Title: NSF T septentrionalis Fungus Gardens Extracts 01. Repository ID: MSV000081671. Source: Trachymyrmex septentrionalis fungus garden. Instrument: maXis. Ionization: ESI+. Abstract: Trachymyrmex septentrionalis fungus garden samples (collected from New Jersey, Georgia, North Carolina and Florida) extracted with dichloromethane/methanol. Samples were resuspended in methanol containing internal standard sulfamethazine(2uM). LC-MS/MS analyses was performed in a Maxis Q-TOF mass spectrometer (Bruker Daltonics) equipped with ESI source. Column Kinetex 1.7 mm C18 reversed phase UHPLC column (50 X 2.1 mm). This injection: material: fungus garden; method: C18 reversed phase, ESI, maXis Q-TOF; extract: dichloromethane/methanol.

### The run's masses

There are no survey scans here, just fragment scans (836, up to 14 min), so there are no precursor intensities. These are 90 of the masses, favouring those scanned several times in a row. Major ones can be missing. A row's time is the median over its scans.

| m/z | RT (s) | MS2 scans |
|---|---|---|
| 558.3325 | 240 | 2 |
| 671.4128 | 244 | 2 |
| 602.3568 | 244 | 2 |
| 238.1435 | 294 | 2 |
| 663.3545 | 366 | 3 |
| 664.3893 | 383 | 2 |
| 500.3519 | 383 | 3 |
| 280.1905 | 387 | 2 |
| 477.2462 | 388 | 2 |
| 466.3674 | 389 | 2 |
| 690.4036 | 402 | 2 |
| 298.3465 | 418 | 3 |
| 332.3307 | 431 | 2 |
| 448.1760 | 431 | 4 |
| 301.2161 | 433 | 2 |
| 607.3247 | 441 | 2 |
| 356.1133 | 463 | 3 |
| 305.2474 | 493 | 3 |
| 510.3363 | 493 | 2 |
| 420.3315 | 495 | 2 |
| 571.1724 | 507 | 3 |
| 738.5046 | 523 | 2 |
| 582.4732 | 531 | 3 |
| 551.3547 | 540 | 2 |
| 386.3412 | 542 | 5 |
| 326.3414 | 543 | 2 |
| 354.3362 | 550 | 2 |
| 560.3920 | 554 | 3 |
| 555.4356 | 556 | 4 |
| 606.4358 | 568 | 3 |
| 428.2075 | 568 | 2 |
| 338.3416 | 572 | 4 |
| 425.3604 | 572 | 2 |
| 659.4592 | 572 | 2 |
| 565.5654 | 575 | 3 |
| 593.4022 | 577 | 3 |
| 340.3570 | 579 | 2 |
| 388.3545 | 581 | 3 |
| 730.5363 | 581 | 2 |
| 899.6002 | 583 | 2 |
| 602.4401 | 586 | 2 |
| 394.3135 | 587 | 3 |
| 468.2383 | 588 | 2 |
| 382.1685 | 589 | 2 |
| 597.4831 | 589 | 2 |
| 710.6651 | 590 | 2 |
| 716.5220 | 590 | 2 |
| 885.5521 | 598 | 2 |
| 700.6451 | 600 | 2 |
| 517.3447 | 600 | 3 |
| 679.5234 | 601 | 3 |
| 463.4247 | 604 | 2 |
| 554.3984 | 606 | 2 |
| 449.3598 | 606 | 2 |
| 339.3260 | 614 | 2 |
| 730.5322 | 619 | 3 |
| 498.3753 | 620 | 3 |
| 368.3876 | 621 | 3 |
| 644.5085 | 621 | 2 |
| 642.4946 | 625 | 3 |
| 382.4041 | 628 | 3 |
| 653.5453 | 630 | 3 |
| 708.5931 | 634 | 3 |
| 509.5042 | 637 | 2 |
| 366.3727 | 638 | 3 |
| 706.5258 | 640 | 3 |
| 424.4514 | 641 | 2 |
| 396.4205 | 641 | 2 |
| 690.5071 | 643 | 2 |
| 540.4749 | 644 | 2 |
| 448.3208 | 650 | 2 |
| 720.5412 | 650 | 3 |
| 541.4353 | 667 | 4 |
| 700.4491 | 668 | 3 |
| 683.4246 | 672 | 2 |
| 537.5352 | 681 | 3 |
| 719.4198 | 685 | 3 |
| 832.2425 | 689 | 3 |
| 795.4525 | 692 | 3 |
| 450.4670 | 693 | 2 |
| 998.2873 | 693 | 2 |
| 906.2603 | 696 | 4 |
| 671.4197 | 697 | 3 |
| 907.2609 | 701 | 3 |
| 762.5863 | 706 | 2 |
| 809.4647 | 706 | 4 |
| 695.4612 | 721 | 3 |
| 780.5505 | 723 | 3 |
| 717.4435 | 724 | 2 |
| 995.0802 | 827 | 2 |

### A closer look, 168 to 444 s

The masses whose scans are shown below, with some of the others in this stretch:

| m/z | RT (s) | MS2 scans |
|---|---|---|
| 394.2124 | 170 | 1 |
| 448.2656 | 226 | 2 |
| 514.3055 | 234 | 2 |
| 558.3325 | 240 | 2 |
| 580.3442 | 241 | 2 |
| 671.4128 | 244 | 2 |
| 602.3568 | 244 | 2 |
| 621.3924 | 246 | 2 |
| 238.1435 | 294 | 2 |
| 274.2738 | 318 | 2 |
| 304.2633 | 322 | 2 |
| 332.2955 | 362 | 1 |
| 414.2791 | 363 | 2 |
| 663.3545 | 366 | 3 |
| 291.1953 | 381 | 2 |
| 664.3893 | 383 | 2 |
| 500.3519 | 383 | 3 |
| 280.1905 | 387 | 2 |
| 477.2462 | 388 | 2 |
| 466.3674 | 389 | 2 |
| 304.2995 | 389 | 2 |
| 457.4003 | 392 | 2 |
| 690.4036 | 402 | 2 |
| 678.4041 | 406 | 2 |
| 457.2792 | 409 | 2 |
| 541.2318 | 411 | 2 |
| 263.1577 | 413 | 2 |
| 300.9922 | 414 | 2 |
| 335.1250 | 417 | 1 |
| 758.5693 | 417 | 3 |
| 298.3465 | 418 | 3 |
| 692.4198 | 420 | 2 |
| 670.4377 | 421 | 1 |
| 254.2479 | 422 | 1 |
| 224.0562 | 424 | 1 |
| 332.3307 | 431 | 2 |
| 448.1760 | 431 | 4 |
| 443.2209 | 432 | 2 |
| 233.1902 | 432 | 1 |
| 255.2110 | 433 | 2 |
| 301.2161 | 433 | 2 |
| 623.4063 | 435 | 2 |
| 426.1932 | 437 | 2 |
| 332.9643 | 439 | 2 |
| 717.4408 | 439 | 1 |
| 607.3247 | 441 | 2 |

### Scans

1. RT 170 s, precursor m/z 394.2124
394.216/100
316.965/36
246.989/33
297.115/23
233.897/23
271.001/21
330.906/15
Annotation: Ion formula probably C23H28N3O3+. This ion alone may not settle the call.

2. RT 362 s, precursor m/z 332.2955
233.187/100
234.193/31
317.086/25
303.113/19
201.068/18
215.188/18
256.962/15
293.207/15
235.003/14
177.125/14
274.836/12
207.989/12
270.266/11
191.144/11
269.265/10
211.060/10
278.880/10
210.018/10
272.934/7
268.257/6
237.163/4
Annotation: Ion formula probably C22H38NO+. This scan alone may not settle the call. Some main peaks are unassigned, so the spectrum may be mixed.

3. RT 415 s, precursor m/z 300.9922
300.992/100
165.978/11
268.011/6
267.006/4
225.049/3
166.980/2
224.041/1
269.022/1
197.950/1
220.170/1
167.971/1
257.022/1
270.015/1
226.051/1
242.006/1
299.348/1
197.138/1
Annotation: Ion C14H9N2S3+, likely [M+H]+ of C14H8N2S3; structure open. This scan alone may not settle the call.
Ranked candidates for C14H8N2S3 [M+H]+: 4,7-dithiophen-2-yl-2,1,3-benzothiadiazole, c1csc(-c2ccc(-c3cccs3)c3nsnc23)c1, p=27% | not listed, p=73%
Fragment ions: m/z 165.978 C7H4NS2+ (loss of C7H5NS) | m/z 197.950 C7H4NS3+ (loss of C7H5N) | m/z 225.049 C13H9N2S+ (loss of CS2) | m/z 268.011 C14H8N2S2+• | m/z 300.992 precursor

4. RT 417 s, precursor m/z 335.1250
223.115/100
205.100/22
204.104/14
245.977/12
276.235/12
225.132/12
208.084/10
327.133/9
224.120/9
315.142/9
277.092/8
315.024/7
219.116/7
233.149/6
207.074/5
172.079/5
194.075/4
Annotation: Ion formula probably C19H20NaO4+. May be an in-source fragment. Some main peaks are unassigned, so the spectrum may be mixed.

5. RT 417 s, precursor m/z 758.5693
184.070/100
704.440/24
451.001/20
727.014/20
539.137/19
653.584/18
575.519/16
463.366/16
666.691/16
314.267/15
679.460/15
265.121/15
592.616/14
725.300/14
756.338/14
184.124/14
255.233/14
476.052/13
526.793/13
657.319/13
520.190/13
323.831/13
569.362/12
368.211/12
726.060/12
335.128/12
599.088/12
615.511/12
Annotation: The ion is C42H81NO8P+. Some main peaks are unassigned, so the spectrum may be mixed.

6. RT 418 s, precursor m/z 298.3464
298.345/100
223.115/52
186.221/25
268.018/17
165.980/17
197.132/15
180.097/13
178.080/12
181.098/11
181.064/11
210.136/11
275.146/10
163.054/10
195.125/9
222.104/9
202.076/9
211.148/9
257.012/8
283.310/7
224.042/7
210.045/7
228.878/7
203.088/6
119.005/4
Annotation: Ion formula probably C20H44N+. Some main peaks are unassigned, so the spectrum may be mixed.

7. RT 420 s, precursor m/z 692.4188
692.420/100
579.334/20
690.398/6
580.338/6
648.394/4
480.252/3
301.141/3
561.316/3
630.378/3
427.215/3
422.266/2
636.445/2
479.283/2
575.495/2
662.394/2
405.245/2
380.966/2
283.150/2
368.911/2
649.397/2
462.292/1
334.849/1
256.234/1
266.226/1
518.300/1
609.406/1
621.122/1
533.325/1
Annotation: Ion formula probably C33H59N5NaO9+. This scan alone may not settle the call.
Ranked candidates for C33H59N5O9 [M+Na]+: Stephensiolide I, CCCCCCCCCCCC(=O)NC1C(=O)NC(CO)C(=O)NC(CO)C(=O)NC(C(C)C)C(=O)NC(C(C)CC)C(=O)OC1C, p=12% | not listed, p=88%
Fragment ions: m/z 427.215 C17H32N4NaO7+ | m/z 479.283 C22H40N4NaO6+ | m/z 579.334 C27H48N4NaO8+ (loss of C6H11NO) | m/z 609.406 C31H58N2NaO8+ (loss of C2HN3O) | m/z 692.420 precursor

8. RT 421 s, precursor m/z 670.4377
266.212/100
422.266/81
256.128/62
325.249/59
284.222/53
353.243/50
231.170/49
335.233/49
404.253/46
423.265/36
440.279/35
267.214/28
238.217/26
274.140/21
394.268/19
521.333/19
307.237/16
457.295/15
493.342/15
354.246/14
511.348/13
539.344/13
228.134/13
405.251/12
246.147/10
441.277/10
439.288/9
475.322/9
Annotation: Tentatively Stephensiolide I, CCCCCCCCCCCC(=O)NC1C(=O)NC(CO)C(=O)NC(CO)C(=O)NC(C(C)C)C(=O)NC(C(C)CC)C(=O)OC1C or a related isomer (C33H59N5O9, [M+H]+). Likely class: Peptidomimetics.
Ranked candidates for C33H59N5O9 [M+H]+: Stephensiolide I, CCCCCCCCCCCC(=O)NC1C(=O)NC(CO)C(=O)NC(CO)C(=O)NC(C(C)C)C(=O)NC(C(C)CC)C(=O)OC1C, p=27% | not listed, p=73%
Fragment ions: m/z 228.134 C10H18N3O3+ | m/z 231.170 C11H23N2O3+ | m/z 238.217 C15H28NO+ | m/z 256.128 C11H18N3O4+ | m/z 266.212 C16H28NO2+ | m/z 274.140 C11H20N3O5+ | m/z 284.222 C16H30NO3+ | m/z 307.237 C18H31N2O2+ | m/z 325.249 C18H33N2O3+ | m/z 335.233 C19H31N2O3+ | m/z 353.243 C19H33N2O4+ | m/z 394.268 C21H36N3O4+ | m/z 404.253 C22H34N3O4+ | m/z 493.342 C31H45N2O3+ | m/z 511.348 C26H47N4O6+ (loss of C7H13NO3) | m/z 521.333 C27H45N4O6+ (loss of C6H15NO3) | m/z 539.344 C27H47N4O7+ (loss of C6H13NO2)

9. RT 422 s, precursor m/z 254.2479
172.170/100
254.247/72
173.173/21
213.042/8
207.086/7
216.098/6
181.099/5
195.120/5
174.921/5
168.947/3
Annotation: The ion is C16H32NO+. This scan alone may not settle the call.
Ranked candidates for C16H31NO [M+H]+: N-cyclohexyldecanamide, CCCCCCCCCC(=O)NC1CCCCC1, p=8% | N-(3-methylcyclopentyl)decanamide, CCCCCCCCCC(=O)NC1CCC(C)C1, p=3% | not listed, p=89%
Fragment ions: m/z 172.170 C10H22NO+ (loss of C6H10) | m/z 254.247 precursor

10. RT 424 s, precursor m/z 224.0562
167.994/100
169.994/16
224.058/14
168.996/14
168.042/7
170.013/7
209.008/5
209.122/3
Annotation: Ion C11H14NS2+, likely [M+H]+ of C11H13NS2; structure open. Likely class: Benzothiazoles. This scan alone may not settle the call.
Ranked candidates for C11H13NS2 [M+H]+: 2-tert-butylsulfanyl-1,3-benzothiazole, CC(C)(C)Sc1nc2ccccc2s1, p=17% | Butylcaptax, CCCCSc1nc2ccccc2s1, p=5% | 2-butan-2-ylsulfanyl-1,3-benzothiazole, CCC(C)Sc1nc2ccccc2s1, p=3% | not listed, p=75%
Fragment ions: m/z 167.994 C7H6NS2+ (loss of C4H8) | m/z 224.058 precursor

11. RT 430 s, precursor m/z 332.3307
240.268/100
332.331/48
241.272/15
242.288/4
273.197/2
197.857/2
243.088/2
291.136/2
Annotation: Tentatively Benzyl-dimethyl-tetradecylammonium, CCCCCCCCCCCCCC[N+](C)(C)Cc1ccccc1 or a related isomer (C23H42N, [M]+). Likely class: Benzene and substituted derivatives. This scan alone may not settle the call.
Fragment ions: m/z 240.268 C16H34N+ (loss of C7H8) | m/z 332.331 precursor

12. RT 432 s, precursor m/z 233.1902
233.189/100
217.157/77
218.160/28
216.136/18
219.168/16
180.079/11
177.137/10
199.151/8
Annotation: The ion is C16H25O+. This scan alone may not settle the call.

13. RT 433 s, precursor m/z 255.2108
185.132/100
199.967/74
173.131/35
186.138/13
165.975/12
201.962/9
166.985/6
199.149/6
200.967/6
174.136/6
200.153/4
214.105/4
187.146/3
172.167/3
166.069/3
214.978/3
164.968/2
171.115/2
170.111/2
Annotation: Ion formula probably C19H27+. May be an in-source fragment.

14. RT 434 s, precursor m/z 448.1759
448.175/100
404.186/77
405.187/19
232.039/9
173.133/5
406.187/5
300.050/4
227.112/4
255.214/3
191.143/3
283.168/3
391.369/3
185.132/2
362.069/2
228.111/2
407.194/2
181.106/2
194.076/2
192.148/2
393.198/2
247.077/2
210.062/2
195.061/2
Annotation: Precursor loses CO2 to 404.186.

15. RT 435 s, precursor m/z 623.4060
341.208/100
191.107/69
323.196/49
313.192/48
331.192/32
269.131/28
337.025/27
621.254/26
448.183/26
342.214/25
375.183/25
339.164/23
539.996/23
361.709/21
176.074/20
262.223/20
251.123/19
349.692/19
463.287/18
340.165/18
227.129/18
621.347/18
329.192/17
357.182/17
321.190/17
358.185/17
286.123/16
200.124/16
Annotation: The ion is C40H56NaO4+. This scan alone may not settle the call.

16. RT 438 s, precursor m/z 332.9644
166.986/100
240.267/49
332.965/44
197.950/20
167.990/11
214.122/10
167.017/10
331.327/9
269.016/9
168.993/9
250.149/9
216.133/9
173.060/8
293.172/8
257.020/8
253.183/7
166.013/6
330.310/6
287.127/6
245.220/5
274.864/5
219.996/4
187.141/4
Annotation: Likely inorganic or metal-containing ion. This scan alone may not settle the call.

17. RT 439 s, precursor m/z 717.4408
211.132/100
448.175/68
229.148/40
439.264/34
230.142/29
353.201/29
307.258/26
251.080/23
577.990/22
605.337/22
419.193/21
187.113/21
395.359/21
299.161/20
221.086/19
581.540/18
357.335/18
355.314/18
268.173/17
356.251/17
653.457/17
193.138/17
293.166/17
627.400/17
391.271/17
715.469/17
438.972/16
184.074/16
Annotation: Ion formula probably C37H65O13+. This scan alone may not settle the call. Some main peaks are unassigned, so the spectrum may be mixed.

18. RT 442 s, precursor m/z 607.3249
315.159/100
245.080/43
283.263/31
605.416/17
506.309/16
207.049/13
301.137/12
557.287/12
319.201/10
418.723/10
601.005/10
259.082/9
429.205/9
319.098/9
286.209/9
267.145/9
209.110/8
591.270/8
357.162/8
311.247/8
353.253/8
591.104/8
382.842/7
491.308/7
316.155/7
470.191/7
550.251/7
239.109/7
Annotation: The ion is C34H48NaO8+. This scan alone may not settle the call.
Fragment ions: m/z 207.049 C7H11O7+ | m/z 245.080 C14H13O4+ | m/z 259.082 C11H15O7+ | m/z 267.145 C11H23O7+ | m/z 283.263 C18H35O2+ | m/z 315.159 C19H23O4+ | m/z 319.098 C20H15O4+ | m/z 353.253 C17H37O7+ | m/z 429.205 C26H30NaO4+ (loss of C8H18O4)

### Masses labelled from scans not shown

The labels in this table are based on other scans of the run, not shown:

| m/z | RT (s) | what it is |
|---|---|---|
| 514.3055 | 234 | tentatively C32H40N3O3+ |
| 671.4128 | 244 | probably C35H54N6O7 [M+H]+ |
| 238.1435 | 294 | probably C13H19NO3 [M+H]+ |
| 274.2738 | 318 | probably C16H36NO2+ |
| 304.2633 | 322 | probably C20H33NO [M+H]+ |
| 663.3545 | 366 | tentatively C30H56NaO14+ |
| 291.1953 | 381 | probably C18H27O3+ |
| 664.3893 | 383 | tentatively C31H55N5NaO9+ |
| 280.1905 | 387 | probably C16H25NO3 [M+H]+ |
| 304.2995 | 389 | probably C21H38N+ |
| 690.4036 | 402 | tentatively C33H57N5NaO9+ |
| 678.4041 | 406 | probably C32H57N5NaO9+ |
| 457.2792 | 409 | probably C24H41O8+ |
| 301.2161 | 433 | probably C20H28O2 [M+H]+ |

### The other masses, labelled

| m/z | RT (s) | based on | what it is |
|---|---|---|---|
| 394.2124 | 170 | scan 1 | tentatively C23H28N3O3+ |
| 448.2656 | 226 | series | likely a PEG-type polymer or detergent, in a series with steps of C2H4O |
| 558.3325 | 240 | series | likely a PEG-type polymer or detergent, in a series with steps of C2H4O |
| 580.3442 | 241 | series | likely a PEG-type polymer or detergent, in a series with steps of C2H4O |
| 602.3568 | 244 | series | likely a PEG-type polymer or detergent, in a series with steps of C2H4O |
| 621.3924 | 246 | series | likely a PEG-type polymer or detergent, in a series with steps of C2H4O |
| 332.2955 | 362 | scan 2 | tentatively C22H38NO+ (the spectrum may be mixed) |
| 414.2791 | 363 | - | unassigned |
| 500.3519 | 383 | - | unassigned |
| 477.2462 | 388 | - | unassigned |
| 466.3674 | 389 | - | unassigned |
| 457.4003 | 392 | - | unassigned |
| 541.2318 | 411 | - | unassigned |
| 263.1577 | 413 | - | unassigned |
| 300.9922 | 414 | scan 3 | probably C14H8N2S3 [M+H]+ |
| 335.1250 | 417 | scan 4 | tentatively C19H20NaO4+ (the spectrum may be mixed) |
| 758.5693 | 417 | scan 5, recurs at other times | probably C42H81NO8P+ (the spectrum may be mixed) (perhaps background, or a peak's tail) |
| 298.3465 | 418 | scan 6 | tentatively C20H44N+ (the spectrum may be mixed) |
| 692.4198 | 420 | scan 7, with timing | probably [M+Na]+ of the molecule that gives 670.4377 (tentatively Stephensiolide I or an isomer) |
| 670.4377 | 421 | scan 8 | tentatively Stephensiolide I or an isomer, C33H59N5O9 [M+H]+ |
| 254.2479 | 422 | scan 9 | probably C16H32NO+ |
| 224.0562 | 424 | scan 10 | probably C11H13NS2 [M+H]+ |
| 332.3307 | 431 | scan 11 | tentatively Benzyl-dimethyl-tetradecylammonium or an isomer, C23H42N [M]+, usually a lab contaminant |
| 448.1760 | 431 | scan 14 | unassigned |
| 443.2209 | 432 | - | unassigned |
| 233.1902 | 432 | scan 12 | probably C16H25O+ |
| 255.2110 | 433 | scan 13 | tentatively C19H27+ |
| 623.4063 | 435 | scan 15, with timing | probably [2M+Na]+ of the molecule that gives 301.2161 (C20H28O2) |
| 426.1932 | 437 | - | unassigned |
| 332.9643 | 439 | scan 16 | probably an inorganic or metal-containing ion |
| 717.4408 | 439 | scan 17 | tentatively C37H65O13+ (the spectrum may be mixed) |
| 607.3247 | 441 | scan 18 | probably C34H48NaO8+ |

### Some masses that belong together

- At 421 s, 2 masses probably come from one molecule, tentatively Stephensiolide I or an isomer (C33H59N5O9): 670.4377 [M+H]+ and 692.4198 [M+Na]+.
- At 433 s, 2 masses probably come from one molecule, C20H28O2: 301.2161 [M+H]+ and 623.4063 [2M+Na]+.